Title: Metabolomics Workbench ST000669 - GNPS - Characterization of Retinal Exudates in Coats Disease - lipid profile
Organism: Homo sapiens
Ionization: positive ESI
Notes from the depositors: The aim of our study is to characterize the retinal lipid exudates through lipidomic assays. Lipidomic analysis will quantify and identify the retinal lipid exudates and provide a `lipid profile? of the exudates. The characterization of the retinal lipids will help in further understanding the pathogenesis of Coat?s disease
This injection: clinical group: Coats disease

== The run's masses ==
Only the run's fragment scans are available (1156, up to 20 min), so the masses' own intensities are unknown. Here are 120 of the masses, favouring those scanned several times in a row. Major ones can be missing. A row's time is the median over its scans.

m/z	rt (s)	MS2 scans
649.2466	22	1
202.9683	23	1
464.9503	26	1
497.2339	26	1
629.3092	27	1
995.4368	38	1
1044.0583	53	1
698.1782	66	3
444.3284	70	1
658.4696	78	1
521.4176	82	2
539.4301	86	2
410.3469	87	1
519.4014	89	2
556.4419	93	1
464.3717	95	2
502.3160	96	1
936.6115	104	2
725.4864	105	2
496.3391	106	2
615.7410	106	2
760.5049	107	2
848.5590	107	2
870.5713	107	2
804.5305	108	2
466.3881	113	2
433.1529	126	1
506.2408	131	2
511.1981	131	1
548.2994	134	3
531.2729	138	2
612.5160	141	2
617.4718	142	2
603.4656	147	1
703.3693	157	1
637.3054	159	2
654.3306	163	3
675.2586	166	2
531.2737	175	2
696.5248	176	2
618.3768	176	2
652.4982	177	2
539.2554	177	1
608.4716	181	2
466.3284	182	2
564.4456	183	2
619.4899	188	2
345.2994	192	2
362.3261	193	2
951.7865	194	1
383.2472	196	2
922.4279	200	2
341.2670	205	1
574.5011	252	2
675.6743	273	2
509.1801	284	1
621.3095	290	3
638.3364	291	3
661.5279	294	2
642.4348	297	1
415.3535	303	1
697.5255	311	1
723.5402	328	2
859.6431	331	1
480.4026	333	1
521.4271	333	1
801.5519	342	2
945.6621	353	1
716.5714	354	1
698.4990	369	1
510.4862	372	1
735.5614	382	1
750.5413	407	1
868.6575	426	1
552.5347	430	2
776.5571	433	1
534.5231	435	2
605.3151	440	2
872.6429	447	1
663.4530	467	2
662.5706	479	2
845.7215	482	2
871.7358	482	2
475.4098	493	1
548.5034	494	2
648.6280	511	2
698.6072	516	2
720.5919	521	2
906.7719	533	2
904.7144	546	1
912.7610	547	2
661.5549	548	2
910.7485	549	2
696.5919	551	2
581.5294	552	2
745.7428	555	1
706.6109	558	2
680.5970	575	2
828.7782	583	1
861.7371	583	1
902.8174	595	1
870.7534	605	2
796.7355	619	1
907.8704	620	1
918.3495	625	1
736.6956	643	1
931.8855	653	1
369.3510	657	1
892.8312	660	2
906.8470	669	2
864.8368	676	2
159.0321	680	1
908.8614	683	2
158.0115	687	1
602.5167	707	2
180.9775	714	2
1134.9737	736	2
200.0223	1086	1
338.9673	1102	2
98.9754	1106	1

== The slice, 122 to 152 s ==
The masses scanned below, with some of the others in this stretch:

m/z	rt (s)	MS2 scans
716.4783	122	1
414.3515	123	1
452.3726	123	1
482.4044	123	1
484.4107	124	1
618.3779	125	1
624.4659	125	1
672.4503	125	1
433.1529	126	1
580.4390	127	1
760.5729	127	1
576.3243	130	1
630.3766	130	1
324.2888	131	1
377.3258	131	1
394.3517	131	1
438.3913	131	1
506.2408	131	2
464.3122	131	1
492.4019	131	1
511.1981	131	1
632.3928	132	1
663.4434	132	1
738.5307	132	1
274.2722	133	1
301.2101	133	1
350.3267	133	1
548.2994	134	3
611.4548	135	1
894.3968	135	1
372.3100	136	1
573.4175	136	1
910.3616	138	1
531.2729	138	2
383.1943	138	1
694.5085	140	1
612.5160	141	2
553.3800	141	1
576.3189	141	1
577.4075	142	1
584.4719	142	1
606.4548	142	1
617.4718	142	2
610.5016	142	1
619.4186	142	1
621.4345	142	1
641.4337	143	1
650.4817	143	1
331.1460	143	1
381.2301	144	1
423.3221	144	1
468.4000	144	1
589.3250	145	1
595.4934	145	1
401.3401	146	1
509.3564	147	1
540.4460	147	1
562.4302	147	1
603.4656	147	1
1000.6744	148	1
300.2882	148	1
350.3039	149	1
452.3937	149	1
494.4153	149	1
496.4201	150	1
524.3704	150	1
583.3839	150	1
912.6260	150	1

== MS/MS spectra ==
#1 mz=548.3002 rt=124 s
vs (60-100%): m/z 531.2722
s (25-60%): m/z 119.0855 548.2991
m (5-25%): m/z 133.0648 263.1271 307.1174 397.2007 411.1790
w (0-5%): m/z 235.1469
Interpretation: C33H42NO6+; most likely C33H38O6 as [M+NH4]+. No structure assigned. (p = 0.90).
Annotated peaks: 548.2991: C33H42NO6+ precursor; 531.2722: C33H39O6+; 411.1790: C24H27O6+; 397.2007: C24H29O5+; 307.1174: C16H19O6+; 263.1271: C15H19O4+; 133.0648: C9H9O+; 119.0855: C9H11+

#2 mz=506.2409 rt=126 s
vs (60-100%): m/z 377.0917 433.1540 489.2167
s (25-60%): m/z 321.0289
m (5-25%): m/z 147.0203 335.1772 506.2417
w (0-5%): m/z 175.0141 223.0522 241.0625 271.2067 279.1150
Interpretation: C23H42NO7P2+; most likely C23H38O7P2 as [M+NH4]+. No structure assigned. (p = 0.81).
Annotated peaks: 506.2417: C23H42NO7P2+ precursor; 489.2167: C23H39O7P2+; 433.1540: C19H31O7P2+; 377.0917: C15H23O7P2+; 335.1772: C19H28O3P+; 321.0289: C11H15O7P2+; 279.1150: C15H20O3P+; 147.0203: C5H8O3P+
Chance of each structure for C23H38O7P2 [M+NH4]+: CC(C)(C)c1cc(C(C)(C)C)c(OP2OCC3(CO2)COP(=O)(O)OC3)c(C(C)(C)C)c1 (in silico): 18%; none of these: 82%

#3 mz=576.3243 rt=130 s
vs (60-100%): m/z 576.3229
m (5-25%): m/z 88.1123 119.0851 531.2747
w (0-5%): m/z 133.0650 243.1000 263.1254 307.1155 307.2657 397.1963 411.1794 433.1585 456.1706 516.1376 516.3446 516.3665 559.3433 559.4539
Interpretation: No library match. No confident formula. By mass alone: 119.0851 C9H11+, 88.1123 C5H14N+.

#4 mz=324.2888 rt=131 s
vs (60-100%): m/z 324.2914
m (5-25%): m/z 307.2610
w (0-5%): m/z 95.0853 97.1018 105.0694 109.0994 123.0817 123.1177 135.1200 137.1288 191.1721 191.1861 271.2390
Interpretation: Ion formula C20H38NO2+; adduct and structure open. (p = 0.97).
Annotated peaks: 324.2914: C20H38NO2+ precursor; 307.2610: C20H35O2+; 123.1177: C9H15+; 105.0694: C8H9+; 97.1018: C7H13+; 95.0853: C7H11+

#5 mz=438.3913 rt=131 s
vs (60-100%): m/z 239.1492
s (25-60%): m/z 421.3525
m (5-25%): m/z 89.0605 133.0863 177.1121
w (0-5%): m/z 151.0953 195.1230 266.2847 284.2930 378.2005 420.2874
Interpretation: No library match. No confident formula. By mass alone: 133.0863 C6H13O3+, 89.0605 C4H9O2+.

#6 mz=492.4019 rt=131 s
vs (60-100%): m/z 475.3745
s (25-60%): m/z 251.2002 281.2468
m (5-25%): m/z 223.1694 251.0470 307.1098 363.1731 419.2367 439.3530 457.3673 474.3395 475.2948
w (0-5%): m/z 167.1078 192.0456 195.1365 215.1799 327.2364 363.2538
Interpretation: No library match. No confident formula. Losses from the precursor: NH3 to 475.3745, H2O + NH3 to 457.3673.

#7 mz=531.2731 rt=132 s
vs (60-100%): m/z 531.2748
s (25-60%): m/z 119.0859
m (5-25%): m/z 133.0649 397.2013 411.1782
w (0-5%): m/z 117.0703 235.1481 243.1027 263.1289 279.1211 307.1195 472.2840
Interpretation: Comes out with scan 1, and the two masses fit one molecule, C33H38O6, as [M+NH4]+ there and [M+H]+ here. That would make the ion C33H39O6+.
Annotated peaks: 531.2748: C33H39O6+ precursor; 411.1782: C24H27O6+; 397.2013: C24H29O5+; 307.1195: C16H19O6+; 263.1289: C15H19O4+; 235.1481: C18H19+; 133.0649: C9H9O+; 119.0859: C9H11+

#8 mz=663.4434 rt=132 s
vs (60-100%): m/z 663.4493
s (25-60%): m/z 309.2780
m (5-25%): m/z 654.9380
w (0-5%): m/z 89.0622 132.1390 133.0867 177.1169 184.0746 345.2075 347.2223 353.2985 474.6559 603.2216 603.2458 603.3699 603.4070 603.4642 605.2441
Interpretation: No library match. No confident formula. By mass alone: 133.0867 C6H13O3+, 132.1390 C7H18NO+.

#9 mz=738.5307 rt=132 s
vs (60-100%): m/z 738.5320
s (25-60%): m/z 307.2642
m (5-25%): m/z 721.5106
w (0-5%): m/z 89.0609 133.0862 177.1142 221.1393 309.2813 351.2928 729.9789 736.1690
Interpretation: [M+NH4]+ of C38H72O12; probably CCCCCC=CCC=CCCCCCCCC(=O)OCCOCCOCCOCCOCCOCCOCCOCCOCCOCCO or a near isomer. (p = 0.74).
Annotated peaks: 738.5320: C38H76NO12+ precursor; 721.5106: C38H73O12+; 307.2642: C20H35O2+; 133.0862: C6H13O3+

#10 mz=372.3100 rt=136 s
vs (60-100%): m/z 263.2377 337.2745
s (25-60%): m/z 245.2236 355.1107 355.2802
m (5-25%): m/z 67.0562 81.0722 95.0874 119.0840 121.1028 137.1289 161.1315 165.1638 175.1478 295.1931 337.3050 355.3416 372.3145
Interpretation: Best ion formula, uncertain: C21H42NO4+. This scan alone may not settle the call.

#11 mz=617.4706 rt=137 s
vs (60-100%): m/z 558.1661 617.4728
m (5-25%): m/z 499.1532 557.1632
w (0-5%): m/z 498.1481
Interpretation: Best ion formula, uncertain: C36H66NaO6+. Another ion of the same compound would help confirm this.

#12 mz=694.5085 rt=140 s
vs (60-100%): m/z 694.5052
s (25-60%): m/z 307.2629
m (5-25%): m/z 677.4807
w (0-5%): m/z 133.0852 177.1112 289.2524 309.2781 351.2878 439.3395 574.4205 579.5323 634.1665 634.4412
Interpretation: Best ion formula, uncertain: C36H72NO11+. (p = 0.65).
Annotated peaks: 694.5052: C36H72NO11+ precursor; 677.4807: C36H69O11+; 307.2629: C20H35O2+; 133.0852: C6H13O3+
Chance of each structure for C36H68O11 [M+NH4]+: CCCCCC=CCC=CCCCCCCCC(=O)OCCOCCOCCOCCOCCOCCOCCOCCOCCO (in silico): 20%; none of these: 80%

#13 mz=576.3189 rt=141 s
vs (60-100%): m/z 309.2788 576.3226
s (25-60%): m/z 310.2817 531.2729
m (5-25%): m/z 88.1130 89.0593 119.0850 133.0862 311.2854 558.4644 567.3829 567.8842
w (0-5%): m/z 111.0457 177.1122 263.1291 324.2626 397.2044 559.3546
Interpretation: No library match. No confident formula. By mass alone: 119.0850 C9H11+, 89.0593 C4H9O2+, 88.1130 C5H14N+.

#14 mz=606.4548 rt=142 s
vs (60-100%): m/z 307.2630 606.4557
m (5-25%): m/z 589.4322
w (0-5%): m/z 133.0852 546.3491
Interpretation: Best ion formula, uncertain: C30H65NNaO9+. Another ion of the same compound would help confirm this. (p = 0.80).
Annotated peaks: 606.4557: C30H65NNaO9+ precursor; 589.4322: C30H62NaO9+; 307.2630: C20H35O2+

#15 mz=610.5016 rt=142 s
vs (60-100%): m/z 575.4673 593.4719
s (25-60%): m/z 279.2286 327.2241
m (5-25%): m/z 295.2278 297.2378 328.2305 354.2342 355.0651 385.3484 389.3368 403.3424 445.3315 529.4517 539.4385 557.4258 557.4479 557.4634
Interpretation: Ion formula C36H68NO6+; adduct and structure open. This scan alone may not settle the call.

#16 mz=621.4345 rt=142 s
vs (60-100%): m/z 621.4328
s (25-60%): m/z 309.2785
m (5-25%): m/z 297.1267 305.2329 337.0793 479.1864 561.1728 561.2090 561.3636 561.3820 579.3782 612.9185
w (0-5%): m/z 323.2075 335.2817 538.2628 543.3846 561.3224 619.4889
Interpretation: Best ion formula, uncertain: C36H61O8+.

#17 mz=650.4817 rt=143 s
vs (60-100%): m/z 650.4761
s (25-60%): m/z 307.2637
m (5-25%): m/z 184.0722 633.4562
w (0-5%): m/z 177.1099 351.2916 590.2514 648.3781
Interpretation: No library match. Candidate ion formulas, none certain: C38H65N3NaO4+, score 0.12. Losses from the precursor: NH3 to 633.4562.

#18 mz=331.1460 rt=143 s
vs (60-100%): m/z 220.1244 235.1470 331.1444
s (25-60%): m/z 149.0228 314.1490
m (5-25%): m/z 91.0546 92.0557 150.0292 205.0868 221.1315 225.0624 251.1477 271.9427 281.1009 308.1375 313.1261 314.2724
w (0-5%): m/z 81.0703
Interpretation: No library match. No confident formula. By mass alone: 91.0546 C7H7+, 81.0703 C6H9+.

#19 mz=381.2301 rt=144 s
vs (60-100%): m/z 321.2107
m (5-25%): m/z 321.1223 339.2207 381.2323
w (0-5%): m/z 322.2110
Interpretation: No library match. Candidate ion formulas, none certain: C18H37O6S+, score 0.14. Losses from the precursor: C2H2O to 339.2207, C2H4O2 to 321.2107.

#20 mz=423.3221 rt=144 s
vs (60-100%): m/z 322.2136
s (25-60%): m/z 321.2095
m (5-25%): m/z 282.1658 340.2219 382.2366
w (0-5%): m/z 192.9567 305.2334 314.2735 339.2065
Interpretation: Ion formula C27H44NaO2+; adduct and structure open. Another ion of the same compound would help confirm this. Much of the strong signal is not assigned to this ion.

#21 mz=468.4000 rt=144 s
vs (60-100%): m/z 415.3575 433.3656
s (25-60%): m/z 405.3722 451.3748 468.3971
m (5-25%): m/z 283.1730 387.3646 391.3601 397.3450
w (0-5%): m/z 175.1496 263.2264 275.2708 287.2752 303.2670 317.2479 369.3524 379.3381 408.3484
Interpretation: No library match. No confident formula. Losses from the precursor: NH3 to 451.3748, H2O + NH3 to 433.3656.

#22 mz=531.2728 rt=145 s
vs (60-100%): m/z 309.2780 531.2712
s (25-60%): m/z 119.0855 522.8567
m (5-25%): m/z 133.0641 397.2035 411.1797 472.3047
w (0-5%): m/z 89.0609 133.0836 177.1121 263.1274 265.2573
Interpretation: This mass peaks at the same time as that of scan 1, and together they fit one molecule, C33H38O6, as [M+NH4]+ there and [M+H]+ here. The ion is then C33H39O6+.

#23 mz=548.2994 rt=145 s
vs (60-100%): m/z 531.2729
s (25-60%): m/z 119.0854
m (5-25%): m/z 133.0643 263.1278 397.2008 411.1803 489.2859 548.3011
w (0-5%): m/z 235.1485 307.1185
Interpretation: C33H42NO6+; most likely C33H38O6 as [M+NH4]+. No structure assigned. (p = 0.90).
Annotated peaks: 548.3011: C33H42NO6+ precursor; 531.2729: C33H39O6+; 411.1803: C24H27O6+; 397.2008: C24H29O5+; 263.1278: C15H19O4+; 133.0643: C9H9O+; 119.0854: C9H11+

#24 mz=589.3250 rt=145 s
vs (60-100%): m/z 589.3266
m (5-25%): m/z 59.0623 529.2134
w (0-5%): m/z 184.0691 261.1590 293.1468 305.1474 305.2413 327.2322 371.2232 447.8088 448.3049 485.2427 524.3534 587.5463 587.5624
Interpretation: Best ion formula, uncertain: C35H45N2O6+. Another ion of the same compound would help confirm this.

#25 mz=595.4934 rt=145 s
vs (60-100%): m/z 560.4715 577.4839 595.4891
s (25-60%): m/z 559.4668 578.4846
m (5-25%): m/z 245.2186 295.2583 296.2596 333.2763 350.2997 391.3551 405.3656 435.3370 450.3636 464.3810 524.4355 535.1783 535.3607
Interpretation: Best ion formula, uncertain: C36H67O6+. This scan alone may not settle the call.

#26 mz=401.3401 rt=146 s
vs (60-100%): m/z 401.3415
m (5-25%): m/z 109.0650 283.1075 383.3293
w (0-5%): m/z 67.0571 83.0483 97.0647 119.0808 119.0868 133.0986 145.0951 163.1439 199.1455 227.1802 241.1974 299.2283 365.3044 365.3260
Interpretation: C27H45O2+; most likely C27H44O2 as [M+H]+. No structure assigned. (p = 0.88).
Annotated peaks: 401.3415: C27H45O2+ precursor; 383.3293: C27H43O+; 227.1802: C17H23+; 109.0650: C7H9O+; 97.0647: C6H9O+; 83.0483: C5H7O+
Chance of each structure for C27H44O2 [M+H]+: alfacalcidol, C=C1C(=CC=C2CCCC3(C)C2CCC3C(C)CCCC(C)C)CC(O)CC1O: 32%; cholesta-5,7-dien-3beta,24S-diol, CC(C)C(O)CCC(C)C1CCC2C3=CC=C4CC(O)CCC4(C)C3CCC21C: 13%; cholesta-5,7-dien-3beta,4beta-diol, CC(C)CCCC(C)C1CCC2C3=CC=C4C(O)C(O)CCC4(C)C3CCC21C: 8%; 7-alpha-hydroxy-4-cholesten-3-one, CC(C)CCCC(C)C1CCC2C3C(O)CC4=CC(=O)CCC4(C)C3CCC12C: 8%; cholesta-5,7-dien-3beta,25-diol, CC(CCCC(C)(C)O)C1CCC2C3=CC=C4CC(O)CCC4(C)C3CCC21C: 7%; none of these: 32%

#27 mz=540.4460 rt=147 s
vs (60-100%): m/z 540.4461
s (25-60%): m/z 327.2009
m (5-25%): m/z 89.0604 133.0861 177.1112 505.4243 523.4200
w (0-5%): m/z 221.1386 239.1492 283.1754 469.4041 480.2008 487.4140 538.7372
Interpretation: C28H62NO8+; most likely C28H58O8 as [M+NH4]+. No structure assigned. (p = 0.87).
Annotated peaks: 540.4461: C28H62NO8+ precursor; 523.4200: C28H59O8+; 327.2009: C14H31O8+; 283.1754: C12H27O7+
Chance of each structure for C28H58O8 [M+NH4]+: CCCCCCCCCCCCCCOCCOCCOCCOCCOCCOCCOCCO: 26%; CCCCCCCCCCCCC(C)OCCOCCOCCOCCOCCOCCOCCO (in silico): 6%; none of these: 68%

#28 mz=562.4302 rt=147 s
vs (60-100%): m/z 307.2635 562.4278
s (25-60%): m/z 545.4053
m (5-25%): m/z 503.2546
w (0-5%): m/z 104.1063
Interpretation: [M+NH4]+ of C30H56O8; probably CCCCCC=CCC=CCCCCCCCC(=O)OCCOCCOCCOCCOCCOCCO or a near isomer. (p = 0.71).
Annotated peaks: 562.4278: C30H60NO8+ precursor; 545.4053: C30H57O8+; 307.2635: C20H35O2+

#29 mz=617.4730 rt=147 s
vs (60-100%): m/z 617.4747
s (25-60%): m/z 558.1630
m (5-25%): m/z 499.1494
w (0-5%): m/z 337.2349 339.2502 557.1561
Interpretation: Ion formula C36H66NaO6+; adduct and structure open. Another ion of the same compound would help confirm this.

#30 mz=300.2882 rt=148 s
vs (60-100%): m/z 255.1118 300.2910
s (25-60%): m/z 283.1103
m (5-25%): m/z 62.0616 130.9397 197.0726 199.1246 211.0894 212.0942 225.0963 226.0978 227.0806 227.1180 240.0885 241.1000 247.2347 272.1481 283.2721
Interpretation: Best ion formula, uncertain: C18H38NO2+.

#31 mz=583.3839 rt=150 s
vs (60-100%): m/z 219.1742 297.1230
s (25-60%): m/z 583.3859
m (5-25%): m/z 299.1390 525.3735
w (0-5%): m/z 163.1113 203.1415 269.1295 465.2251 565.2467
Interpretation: Best ion formula, uncertain: C33H51N4O5+. (p = 0.57).
Annotated peaks: 583.3859: C33H51N4O5+ precursor; 299.1390: C17H19N2O3+; 297.1230: C17H17N2O3+; 219.1742: C15H23O+
Chance of each structure for C33H47N3O5 [M+NH4]+: CC(C)(C)c1cc(Cn2c(=O)[nH]c(=O)n(Cc3cc(C(C)(C)C)c(O)c(C(C)(C)C)c3)c2=O)cc(C(C)(C)C)c1O: 46%; none of these: 54%

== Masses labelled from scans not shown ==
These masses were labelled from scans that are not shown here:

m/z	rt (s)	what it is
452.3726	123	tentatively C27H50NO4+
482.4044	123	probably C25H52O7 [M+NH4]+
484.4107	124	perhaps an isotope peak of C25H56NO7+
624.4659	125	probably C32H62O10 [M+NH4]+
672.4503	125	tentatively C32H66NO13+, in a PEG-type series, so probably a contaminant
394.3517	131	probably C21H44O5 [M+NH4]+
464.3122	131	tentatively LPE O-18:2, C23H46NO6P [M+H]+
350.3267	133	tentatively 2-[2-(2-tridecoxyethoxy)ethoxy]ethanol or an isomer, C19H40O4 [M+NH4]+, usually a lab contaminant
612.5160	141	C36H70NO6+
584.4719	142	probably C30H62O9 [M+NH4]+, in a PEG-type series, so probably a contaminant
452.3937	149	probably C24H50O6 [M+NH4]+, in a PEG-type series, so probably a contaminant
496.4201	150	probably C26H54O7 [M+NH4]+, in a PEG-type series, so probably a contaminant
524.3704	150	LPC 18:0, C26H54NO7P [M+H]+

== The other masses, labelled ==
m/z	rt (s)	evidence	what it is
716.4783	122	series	probably a PEG-type polymer or detergent, in a series 44.026 Da apart in neutral mass
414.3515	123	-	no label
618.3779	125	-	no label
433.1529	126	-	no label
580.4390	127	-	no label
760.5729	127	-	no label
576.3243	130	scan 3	no label
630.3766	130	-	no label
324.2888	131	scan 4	C20H38NO2+
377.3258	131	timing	probably [M+H]+ of the molecule that gives 394.3517 (C21H44O5)
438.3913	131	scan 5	no label
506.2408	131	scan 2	probably C23H38O7P2 [M+NH4]+
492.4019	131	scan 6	no label
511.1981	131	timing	probably [M+Na]+ of the molecule that gives 506.2408 (C23H38O7P2)
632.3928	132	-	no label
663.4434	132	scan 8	no label
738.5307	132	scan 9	likely CCCCCC=CCC=CCCCCCCCC(=O)OCCOCCOCCOCCOCCOCCOCCOCCOCCOCCO or an isomer, C38H72O12 [M+NH4]+, usually a lab contaminant
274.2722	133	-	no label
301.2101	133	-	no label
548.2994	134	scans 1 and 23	probably C33H38O6 [M+NH4]+
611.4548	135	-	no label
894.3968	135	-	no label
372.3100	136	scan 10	tentatively C21H42NO4+
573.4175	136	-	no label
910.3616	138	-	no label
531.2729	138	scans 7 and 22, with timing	probably [M+H]+ of the molecule that gives 548.2994 (C33H38O6)
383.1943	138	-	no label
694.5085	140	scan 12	tentatively C36H72NO11+
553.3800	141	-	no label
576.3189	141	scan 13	no label
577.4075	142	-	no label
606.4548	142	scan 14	tentatively C30H65NNaO9+
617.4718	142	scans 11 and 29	tentatively C36H66NaO6+
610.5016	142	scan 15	probably C36H68NO6+
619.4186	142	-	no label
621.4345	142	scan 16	tentatively C36H61O8+
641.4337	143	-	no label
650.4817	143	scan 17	no label
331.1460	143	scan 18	no label
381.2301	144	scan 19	no label
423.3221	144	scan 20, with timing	probably [M+Na]+ of the molecule that gives 401.3401 (C27H44O2)
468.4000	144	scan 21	no label
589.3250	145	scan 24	tentatively C35H45N2O6+
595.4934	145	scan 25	tentatively C36H67O6+
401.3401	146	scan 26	probably C27H44O2 [M+H]+
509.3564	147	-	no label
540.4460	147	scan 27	probably C28H58O8 [M+NH4]+, in a PEG-type series, so probably a contaminant
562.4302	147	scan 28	likely CCCCCC=CCC=CCCCCCCCC(=O)OCCOCCOCCOCCOCCOCCO or an isomer, C30H56O8 [M+NH4]+, usually a lab contaminant
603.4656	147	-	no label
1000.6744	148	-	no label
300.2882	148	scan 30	tentatively C18H38NO2+
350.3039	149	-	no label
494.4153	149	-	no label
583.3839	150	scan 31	tentatively C33H51N4O5+
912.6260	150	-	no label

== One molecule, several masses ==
- At 131 s, 2 masses probably come from one molecule, C21H44O5: 394.3517 [M+NH4]+ and 377.3258 [M+H]+.
- At 131 s, 2 masses probably come from one molecule, C23H38O7P2: 506.2408 [M+NH4]+ and 511.1981 [M+Na]+.
- At 134 s, 2 masses probably come from one molecule, C33H38O6: 548.2994 [M+NH4]+ and 531.2729 [M+H]+.
- At 146 s, 2 masses probably come from one molecule, C27H44O2: 401.3401 [M+H]+ and 423.3221 [M+Na]+.